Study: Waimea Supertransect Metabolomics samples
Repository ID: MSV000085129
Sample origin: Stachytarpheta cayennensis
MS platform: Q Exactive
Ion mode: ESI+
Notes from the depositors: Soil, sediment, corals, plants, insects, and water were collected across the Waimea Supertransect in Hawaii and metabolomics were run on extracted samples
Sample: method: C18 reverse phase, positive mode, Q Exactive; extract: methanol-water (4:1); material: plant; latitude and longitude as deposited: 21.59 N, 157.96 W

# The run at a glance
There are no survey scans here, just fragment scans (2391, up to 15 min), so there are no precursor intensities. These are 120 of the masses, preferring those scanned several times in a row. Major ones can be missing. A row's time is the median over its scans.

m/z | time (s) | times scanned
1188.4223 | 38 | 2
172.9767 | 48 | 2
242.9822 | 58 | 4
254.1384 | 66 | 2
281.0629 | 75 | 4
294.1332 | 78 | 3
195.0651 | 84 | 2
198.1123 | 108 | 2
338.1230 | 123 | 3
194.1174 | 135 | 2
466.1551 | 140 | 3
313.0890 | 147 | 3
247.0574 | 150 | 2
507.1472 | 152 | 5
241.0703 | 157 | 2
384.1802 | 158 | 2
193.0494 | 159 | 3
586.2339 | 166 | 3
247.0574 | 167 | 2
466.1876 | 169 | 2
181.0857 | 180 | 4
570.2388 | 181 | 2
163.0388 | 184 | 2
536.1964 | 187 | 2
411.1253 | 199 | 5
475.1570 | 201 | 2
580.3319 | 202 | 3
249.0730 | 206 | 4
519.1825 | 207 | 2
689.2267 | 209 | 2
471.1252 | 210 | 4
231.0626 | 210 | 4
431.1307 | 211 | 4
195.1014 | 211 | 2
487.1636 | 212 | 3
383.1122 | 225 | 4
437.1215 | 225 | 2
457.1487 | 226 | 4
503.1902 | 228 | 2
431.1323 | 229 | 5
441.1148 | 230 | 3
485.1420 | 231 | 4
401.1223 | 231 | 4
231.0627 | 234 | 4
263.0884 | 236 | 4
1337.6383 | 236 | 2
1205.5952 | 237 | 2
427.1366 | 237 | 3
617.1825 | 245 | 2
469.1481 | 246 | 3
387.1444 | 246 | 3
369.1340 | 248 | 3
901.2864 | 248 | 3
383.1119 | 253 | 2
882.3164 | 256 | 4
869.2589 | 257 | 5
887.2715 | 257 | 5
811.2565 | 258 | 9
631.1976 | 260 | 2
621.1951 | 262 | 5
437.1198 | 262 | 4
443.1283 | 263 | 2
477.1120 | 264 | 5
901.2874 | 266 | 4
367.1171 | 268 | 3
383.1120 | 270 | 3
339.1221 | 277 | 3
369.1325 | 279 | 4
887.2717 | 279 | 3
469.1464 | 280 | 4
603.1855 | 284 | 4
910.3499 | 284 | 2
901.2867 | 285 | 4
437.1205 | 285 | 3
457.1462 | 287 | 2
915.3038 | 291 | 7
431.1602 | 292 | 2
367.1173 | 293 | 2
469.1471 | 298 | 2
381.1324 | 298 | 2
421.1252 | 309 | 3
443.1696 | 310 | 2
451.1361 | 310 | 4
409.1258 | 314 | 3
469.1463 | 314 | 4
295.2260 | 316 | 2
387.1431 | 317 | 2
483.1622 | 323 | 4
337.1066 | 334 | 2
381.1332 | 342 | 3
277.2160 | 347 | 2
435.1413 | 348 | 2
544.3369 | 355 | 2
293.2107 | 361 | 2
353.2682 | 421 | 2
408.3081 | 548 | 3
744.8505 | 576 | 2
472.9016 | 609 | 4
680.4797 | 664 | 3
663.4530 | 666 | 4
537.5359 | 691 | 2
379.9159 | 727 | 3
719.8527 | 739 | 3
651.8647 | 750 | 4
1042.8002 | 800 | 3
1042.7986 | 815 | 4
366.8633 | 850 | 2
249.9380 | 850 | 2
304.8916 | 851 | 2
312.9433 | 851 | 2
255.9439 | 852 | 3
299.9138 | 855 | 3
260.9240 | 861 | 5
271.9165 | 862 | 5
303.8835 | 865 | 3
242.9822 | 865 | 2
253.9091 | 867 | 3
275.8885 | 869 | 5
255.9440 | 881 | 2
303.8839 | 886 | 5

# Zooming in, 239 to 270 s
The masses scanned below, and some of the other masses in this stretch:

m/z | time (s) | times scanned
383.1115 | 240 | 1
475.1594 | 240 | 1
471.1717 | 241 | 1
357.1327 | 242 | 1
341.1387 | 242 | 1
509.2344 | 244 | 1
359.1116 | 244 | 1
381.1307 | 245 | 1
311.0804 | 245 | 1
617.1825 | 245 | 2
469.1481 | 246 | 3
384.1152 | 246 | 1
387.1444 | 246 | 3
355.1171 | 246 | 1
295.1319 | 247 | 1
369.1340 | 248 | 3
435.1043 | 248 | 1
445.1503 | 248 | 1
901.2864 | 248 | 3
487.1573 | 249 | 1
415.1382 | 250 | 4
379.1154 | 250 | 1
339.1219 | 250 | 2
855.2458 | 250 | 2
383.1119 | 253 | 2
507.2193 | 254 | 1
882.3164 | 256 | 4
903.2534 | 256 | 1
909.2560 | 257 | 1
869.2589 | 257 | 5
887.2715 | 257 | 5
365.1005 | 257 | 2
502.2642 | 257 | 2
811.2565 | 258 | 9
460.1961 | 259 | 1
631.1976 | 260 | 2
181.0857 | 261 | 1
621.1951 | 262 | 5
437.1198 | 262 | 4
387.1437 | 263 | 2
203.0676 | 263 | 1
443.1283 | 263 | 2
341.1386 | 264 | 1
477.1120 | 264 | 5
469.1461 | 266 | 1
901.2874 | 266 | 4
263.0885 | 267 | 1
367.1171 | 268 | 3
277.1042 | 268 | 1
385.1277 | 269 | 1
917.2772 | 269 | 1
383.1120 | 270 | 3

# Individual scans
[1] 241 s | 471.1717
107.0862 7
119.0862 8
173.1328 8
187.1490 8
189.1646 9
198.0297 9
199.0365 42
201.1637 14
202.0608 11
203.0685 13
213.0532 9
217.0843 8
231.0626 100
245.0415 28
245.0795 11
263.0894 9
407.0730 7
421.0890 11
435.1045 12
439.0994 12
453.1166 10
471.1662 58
Fragments with one fitting formula: 173.1328 C13H17+.

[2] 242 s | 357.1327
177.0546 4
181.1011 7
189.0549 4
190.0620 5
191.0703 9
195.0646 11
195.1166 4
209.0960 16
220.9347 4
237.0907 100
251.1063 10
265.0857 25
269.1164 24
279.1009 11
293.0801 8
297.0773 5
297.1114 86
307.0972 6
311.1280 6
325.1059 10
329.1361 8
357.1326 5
The ion is C20H21O6+.
Peak formulas, by exact mass: 177.0546 C10H9O3+; 181.1011 C14H13+; 189.0549 C11H9O3+; 191.0703 C11H11O3+; 195.0646 C10H11O4+; 195.1166 C15H15+; 209.0960 C15H13O+; 237.0907 C16H13O2+; 251.1063 C17H15O2+; 265.0857 C17H13O3+ loss of C3H8O3; 279.1009 C18H15O3+ loss of C2H6O3; 307.0972 C19H15O4+; 311.1280 C19H19O4+ loss of CH2O2; 357.1326 C20H21O6+ precursor

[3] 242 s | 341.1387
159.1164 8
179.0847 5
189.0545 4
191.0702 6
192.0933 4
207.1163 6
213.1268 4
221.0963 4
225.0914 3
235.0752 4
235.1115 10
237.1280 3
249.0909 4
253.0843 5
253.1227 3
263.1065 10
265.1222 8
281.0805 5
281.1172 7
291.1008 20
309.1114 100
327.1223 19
Ion C20H21O5+, likely [M+H]+ of C20H20O5; structure open.

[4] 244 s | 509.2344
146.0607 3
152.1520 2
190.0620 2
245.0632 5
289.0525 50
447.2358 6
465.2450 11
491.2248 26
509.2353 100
Ion C24H38NaO10+, likely [M+Na]+ of C24H38O10; structure open.
Peak formulas, by exact mass: 245.0632 C8H14NaO7+; 289.0525 C9H14NaO9+; 447.2358 C23H36NaO7+ loss of CH2O3; 465.2450 C23H38NaO8+ loss of CO2; 491.2248 C24H36NaO9+ loss of H2O; 509.2353 C24H38NaO10+ precursor

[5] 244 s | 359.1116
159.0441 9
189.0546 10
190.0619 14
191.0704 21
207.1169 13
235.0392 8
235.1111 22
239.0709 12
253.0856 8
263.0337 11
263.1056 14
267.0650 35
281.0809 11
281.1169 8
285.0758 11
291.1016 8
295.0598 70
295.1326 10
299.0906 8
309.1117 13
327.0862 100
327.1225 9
Ion C19H19O7+, likely [M+H]+ of C19H18O7; structure open.
Peak formulas, by exact mass: 159.0441 C10H7O2+; 189.0546 C11H9O3+; 190.0619 C11H10O3+•; 191.0704 C11H11O3+; 207.1169 C16H15+; 235.1111 C17H15O+; 239.0709 C15H11O3+; 253.0856 C16H13O3+; 267.0650 C16H11O4+ loss of C3H8O3; 281.0809 C17H13O4+ loss of C2H6O3; 281.1169 C18H17O3+ loss of CH2O4; 285.0758 C16H13O5+ loss of C3H6O2; 295.0598 C17H11O5+; 327.0862 C18H15O6+ loss of CH4O

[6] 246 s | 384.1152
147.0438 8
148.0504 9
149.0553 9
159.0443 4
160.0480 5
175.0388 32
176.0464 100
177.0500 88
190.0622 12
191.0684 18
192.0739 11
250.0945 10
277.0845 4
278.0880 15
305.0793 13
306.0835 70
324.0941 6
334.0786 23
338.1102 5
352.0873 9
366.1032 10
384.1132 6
The ion is C21H19O7+. The selected precursor is its M+1 isotope peak.

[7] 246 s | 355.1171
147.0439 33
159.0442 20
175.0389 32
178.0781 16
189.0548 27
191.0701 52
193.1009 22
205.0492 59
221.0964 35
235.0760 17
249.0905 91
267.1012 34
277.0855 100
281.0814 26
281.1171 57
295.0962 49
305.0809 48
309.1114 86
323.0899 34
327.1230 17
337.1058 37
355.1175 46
The ion is C20H19O6+.
Peak formulas, by exact mass: 147.0439 C9H7O2+; 159.0442 C10H7O2+; 175.0389 C10H7O3+; 178.0781 C14H10+•; 189.0548 C11H9O3+; 191.0701 C11H11O3+; 193.1009 C15H13+; 205.0492 C11H9O4+; 221.0964 C16H13O+; 235.0760 C16H11O2+; 249.0905 C17H13O2+; 267.1012 C17H15O3+ loss of C3H4O3; 277.0855 C18H13O3+ loss of C2H6O3; 281.0814 C17H13O4+ loss of C3H6O2; 281.1171 C18H17O3+ loss of C2H2O3; 295.0962 C18H15O4+ loss of C2H4O2; 305.0809 C19H13O4+; 327.1230 C19H19O5+ loss of CO; 355.1175 C20H19O6+ precursor

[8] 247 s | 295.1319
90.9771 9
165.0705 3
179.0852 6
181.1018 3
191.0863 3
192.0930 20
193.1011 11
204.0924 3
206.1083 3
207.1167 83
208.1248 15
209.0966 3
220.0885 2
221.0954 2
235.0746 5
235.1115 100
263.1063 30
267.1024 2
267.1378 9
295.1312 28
The ion is C19H19O3+.
Peak formulas, by exact mass: 179.0852 C14H11+; 192.0930 C15H12+•; 193.1011 C15H13+; 207.1167 C16H15+ loss of C3H4O3; 208.1248 C16H16+•; 235.1115 C17H15O+ loss of C2H4O2; 263.1063 C18H15O2+ loss of CH4O; 267.1378 C18H19O2+ loss of CO; 295.1312 C19H19O3+ precursor

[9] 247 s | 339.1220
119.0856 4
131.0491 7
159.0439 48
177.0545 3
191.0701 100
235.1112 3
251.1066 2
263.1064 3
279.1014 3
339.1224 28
The ion is C20H19O5+.
Peak formulas, by exact mass: 131.0491 C9H7O+; 159.0439 C10H7O2+; 191.0701 C11H11O3+; 339.1224 C20H19O5+ precursor

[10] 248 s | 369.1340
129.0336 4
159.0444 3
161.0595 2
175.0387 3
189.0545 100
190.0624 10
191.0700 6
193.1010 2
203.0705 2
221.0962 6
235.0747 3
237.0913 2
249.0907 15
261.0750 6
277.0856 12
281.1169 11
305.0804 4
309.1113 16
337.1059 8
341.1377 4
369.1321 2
The ion is C21H21O6+.
Peak formulas, by exact mass: 129.0336 C9H5O+; 189.0545 C11H9O3+; 191.0700 C11H11O3+; 221.0962 C16H13O+; 249.0907 C17H13O2+; 277.0856 C18H13O3+ loss of C3H8O3; 281.1169 C18H17O3+ loss of C3H4O3; 369.1321 C21H21O6+ precursor

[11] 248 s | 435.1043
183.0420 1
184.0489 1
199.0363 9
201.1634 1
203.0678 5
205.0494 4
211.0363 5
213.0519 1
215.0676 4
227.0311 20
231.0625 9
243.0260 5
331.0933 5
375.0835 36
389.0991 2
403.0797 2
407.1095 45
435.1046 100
Ion C22H20NaO8+, likely [M+Na]+ of C22H20O8; structure open.
Peak formulas, by exact mass: 199.0363 C10H8NaO3+; 203.0678 C10H12NaO3+; 205.0494 C11H9O4+; 211.0363 C11H8NaO3+; 215.0676 C11H12NaO3+; 227.0311 C11H8NaO4+; 231.0625 C11H12NaO4+; 243.0260 C11H8NaO5+; 375.0835 C20H16NaO6+ loss of C2H4O2; 407.1095 C21H20NaO7+ loss of CO; 435.1046 C22H20NaO8+ precursor

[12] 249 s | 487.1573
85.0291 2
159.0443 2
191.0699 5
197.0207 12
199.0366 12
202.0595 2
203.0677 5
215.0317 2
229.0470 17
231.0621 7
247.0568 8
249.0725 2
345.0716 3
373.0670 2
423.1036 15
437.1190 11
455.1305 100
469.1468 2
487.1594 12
Tentative composition C23H28NaO10+.
Peak formulas, by exact mass: 191.0699 C11H11O3+; 197.0207 C10H6NaO3+; 199.0366 C10H8NaO3+; 203.0677 C10H12NaO3+; 229.0470 C11H10NaO4+; 455.1305 C22H24NaO9+ loss of CH4O; 487.1594 C23H28NaO10+ precursor

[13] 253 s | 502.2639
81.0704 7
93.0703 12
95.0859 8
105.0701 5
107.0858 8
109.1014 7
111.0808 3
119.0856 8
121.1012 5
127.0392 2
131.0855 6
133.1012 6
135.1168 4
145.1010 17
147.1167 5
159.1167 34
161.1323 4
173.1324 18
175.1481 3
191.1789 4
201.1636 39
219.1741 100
Ion C24H40NO10+, likely [M+NH4]+ of C24H36O10; structure open. Likely class: Prenol lipids.
Peak formulas, by exact mass: 81.0704 C6H9+; 93.0703 C7H9+; 95.0859 C7H11+; 105.0701 C8H9+; 107.0858 C8H11+; 109.1014 C8H13+; 119.0856 C9H11+; 121.1012 C9H13+; 131.0855 C10H11+; 133.1012 C10H13+; 135.1168 C10H15+; 145.1010 C11H13+; 147.1167 C11H15+; 159.1167 C12H15+; 161.1323 C12H17+; 173.1324 C13H17+; 191.1789 C14H23+; 201.1636 C15H21+; 219.1741 C15H23O+

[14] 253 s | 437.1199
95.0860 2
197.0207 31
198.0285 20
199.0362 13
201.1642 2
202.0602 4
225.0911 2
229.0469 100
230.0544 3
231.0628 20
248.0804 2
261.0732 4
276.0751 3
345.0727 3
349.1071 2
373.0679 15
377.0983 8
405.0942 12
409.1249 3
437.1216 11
Ion C22H22NaO8+, likely [M+Na]+ of C22H22O8; structure open.
Peak formulas, by exact mass: 197.0207 C10H6NaO3+; 198.0285 C10H7NaO3+•; 199.0362 C10H8NaO3+; 229.0469 C11H10NaO4+; 231.0628 C11H12NaO4+; 405.0942 C21H18NaO7+ loss of CH4O; 437.1216 C22H22NaO8+ precursor

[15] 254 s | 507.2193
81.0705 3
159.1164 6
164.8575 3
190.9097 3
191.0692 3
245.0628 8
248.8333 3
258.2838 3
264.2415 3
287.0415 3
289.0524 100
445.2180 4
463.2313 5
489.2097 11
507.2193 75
Appears at about the same time as scan 13, and together they fit one molecule, C24H36O10, as [M+NH4]+ there and [M+Na]+ here. So this ion is probably C24H36NaO10+.
Peak formulas, by exact mass: 159.1164 C12H15+; 245.0628 C8H14NaO7+; 289.0524 C9H14NaO9+; 463.2313 C23H36NaO8+ loss of CO2; 489.2097 C24H34NaO9+ loss of H2O; 507.2193 C24H36NaO10+ precursor

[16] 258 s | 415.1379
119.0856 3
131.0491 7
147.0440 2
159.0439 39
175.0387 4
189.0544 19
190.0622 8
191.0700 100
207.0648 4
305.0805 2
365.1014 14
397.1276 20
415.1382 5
The ion is C22H23O8+.
Peak formulas, by exact mass: 131.0491 C9H7O+; 159.0439 C10H7O2+; 175.0387 C10H7O3+; 189.0544 C11H9O3+; 191.0700 C11H11O3+; 365.1014 C21H17O6+; 397.1276 C22H21O7+ loss of H2O; 415.1382 C22H23O8+ precursor

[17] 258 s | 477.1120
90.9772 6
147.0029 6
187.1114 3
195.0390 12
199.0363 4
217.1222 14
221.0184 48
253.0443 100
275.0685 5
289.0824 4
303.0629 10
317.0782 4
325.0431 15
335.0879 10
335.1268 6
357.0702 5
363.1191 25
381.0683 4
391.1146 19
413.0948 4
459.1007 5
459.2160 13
No annotation.

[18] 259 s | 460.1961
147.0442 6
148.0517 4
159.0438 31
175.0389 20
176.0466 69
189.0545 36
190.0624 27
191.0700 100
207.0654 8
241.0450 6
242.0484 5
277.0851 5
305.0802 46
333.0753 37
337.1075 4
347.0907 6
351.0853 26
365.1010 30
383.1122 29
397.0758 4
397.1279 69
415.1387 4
Ion C24H30NO8+, likely [M+NH4]+ of C24H26O8; structure open.
Peak formulas, by exact mass: 147.0442 C9H7O2+; 159.0438 C10H7O2+; 175.0389 C10H7O3+; 176.0466 C10H8O3+•; 189.0545 C11H9O3+; 190.0624 C11H10O3+•; 191.0700 C11H11O3+; 207.0654 C11H11O4+; 347.0907 C21H15O5+; 383.1122 C21H19O7+; 397.1279 C22H21O7+

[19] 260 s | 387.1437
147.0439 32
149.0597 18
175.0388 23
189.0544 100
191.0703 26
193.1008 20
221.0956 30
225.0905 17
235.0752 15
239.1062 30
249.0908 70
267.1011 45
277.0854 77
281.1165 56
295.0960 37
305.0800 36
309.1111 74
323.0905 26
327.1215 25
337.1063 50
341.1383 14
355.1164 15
Tentative composition C21H23O7+.
Peak formulas, by exact mass: 147.0439 C9H7O2+; 149.0597 C9H9O2+; 175.0388 C10H7O3+; 189.0544 C11H9O3+; 191.0703 C11H11O3+; 193.1008 C15H13+; 221.0956 C16H13O+; 225.0905 C15H13O2+; 235.0752 C16H11O2+; 239.1062 C16H15O2+; 249.0908 C17H13O2+; 267.1011 C17H15O3+; 277.0854 C18H13O3+; 295.0960 C18H15O4+ loss of C3H8O3; 341.1383 C20H21O5+ loss of CH2O2
Ranked candidates for C21H22O7 [M+H]+: C=C1C(=O)C23CC1(OC)CCC2C12C=CC(=O)C(C)(C(=O)O1)C2C3C(=O)OC: 14%; none of these: 86%

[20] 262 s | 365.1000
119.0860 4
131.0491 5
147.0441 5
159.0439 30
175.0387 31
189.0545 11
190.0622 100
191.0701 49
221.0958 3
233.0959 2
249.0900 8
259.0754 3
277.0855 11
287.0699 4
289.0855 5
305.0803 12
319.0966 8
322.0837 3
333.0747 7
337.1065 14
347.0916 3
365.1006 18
Ranked ion formulas (unconfirmed): C13H21N2O8S+ 0.29. Mass differences fit CO to 337.1065, C2H4O2 to 305.0803.

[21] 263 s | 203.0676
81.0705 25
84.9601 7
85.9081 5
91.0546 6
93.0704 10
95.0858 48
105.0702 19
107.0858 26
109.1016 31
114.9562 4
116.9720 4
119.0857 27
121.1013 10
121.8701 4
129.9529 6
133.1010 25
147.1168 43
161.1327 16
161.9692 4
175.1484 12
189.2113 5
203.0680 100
The ion is C10H12NaO3+.
Peak formulas, by exact mass: 81.0705 C6H9+; 91.0546 C7H7+; 93.0704 C7H9+; 95.0858 C7H11+; 105.0702 C8H9+ loss of C2H3NaO3; 107.0858 C8H11+ loss of C2HNaO3; 119.0857 C9H11+ loss of CHNaO3; 203.0680 C10H12NaO3+ precursor

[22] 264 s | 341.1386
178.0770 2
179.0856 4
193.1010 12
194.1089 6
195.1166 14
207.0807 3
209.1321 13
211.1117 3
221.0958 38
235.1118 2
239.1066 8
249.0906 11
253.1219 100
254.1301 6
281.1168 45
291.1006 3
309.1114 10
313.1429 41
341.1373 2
The ion is C20H21O5+.
Peak formulas, by exact mass: 193.1010 C15H13+; 195.1166 C15H15+; 209.1321 C16H17+; 221.0958 C16H13O+; 239.1066 C16H15O2+; 249.0906 C17H13O2+ loss of C3H8O3; 253.1219 C17H17O2+ loss of C3H4O3; 281.1168 C18H17O3+ loss of C2H4O2; 313.1429 C19H21O4+ loss of CO; 341.1373 C20H21O5+ precursor

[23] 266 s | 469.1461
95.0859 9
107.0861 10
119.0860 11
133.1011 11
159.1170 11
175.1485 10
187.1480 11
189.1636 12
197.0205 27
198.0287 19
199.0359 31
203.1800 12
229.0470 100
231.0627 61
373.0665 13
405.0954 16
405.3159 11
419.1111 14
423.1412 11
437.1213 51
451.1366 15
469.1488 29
Ranked ion formulas (unconfirmed): C21H29N2O6S2+ 0.15. Mass differences fit H2O to 451.1366, CH4O to 437.1213, CH2O2 to 423.1412. Fragments with one fitting formula: 159.1170 C12H15+, 133.1011 C10H13+, 119.0860 C9H11+, 107.0861 C8H11+, 95.0859 C7H11+.

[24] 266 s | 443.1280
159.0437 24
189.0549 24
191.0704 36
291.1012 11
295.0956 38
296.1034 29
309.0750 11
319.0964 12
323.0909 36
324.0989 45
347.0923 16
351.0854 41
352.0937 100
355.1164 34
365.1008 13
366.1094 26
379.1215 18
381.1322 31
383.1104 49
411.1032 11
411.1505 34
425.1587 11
Mass differences fit CH4O to 411.1032.

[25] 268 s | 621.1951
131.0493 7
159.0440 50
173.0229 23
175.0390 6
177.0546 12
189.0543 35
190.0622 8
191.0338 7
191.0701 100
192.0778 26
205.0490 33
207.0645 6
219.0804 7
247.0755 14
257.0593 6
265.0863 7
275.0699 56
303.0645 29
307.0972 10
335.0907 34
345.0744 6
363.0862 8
Tentative composition C31H34NaO12+. Another ion of the same compound would help confirm this.
Peak formulas, by exact mass: 131.0493 C9H7O+; 159.0440 C10H7O2+; 175.0390 C10H7O3+; 177.0546 C10H9O3+; 189.0543 C11H9O3+; 191.0338 C10H7O4+; 191.0701 C11H11O3+; 192.0778 C11H12O3+•; 205.0490 C11H9O4+; 207.0645 C11H11O4+; 219.0804 C16H11O+; 247.0755 C17H11O2+; 265.0863 C17H13O3+; 275.0699 C18H11O3+; 307.0972 C19H15O4+; 335.0907 C20H15O5+; 345.0744 C19H14NaO5+; 363.0862 C21H15O6+

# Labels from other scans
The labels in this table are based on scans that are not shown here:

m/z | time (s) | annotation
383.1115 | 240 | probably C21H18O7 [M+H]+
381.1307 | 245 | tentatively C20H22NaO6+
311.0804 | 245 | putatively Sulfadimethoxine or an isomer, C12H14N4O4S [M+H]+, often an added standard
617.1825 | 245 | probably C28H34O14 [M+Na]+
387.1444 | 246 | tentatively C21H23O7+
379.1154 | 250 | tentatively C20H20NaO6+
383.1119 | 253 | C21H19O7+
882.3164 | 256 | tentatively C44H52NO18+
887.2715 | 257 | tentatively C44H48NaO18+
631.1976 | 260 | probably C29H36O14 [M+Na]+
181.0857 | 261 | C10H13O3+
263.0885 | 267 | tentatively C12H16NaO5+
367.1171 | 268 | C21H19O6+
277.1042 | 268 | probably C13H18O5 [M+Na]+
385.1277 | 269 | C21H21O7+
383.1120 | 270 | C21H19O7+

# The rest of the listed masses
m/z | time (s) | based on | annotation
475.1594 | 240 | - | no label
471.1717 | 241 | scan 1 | no label
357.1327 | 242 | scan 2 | C20H21O6+
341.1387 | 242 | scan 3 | probably C20H20O5 [M+H]+
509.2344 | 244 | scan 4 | probably C24H38O10 [M+Na]+
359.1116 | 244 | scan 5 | probably C19H18O7 [M+H]+
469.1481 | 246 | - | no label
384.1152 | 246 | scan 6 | perhaps an isotope peak of C21H19O7+
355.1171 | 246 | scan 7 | C20H19O6+
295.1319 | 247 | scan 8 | C19H19O3+
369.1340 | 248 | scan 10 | C21H21O6+
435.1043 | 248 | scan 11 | probably C22H20O8 [M+Na]+
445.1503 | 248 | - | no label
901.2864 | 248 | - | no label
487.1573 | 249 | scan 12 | tentatively C23H28NaO10+
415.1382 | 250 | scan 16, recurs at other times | C22H23O8+ (perhaps background, or a peak's tail)
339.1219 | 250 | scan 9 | C20H19O5+
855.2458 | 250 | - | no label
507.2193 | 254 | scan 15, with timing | probably [M+Na]+ of the molecule that gives 502.2642 (C24H36O10)
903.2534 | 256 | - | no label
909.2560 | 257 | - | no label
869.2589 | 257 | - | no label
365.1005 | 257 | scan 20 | no label
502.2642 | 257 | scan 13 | probably C24H36O10 [M+NH4]+
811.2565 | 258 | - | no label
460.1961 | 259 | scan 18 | probably C24H26O8 [M+NH4]+
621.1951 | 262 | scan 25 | tentatively C31H34NaO12+
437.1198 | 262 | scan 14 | probably C22H22O8 [M+Na]+
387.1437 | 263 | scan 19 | tentatively C21H23O7+
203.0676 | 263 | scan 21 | C10H12NaO3+
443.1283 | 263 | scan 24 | no label
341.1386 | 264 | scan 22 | C20H21O5+
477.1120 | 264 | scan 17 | no label
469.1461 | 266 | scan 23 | no label
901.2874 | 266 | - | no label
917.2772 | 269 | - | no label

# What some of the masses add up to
- At 257 s, 2 masses probably come from one molecule, C24H36O10: 502.2642 [M+NH4]+ and 507.2193 [M+Na]+.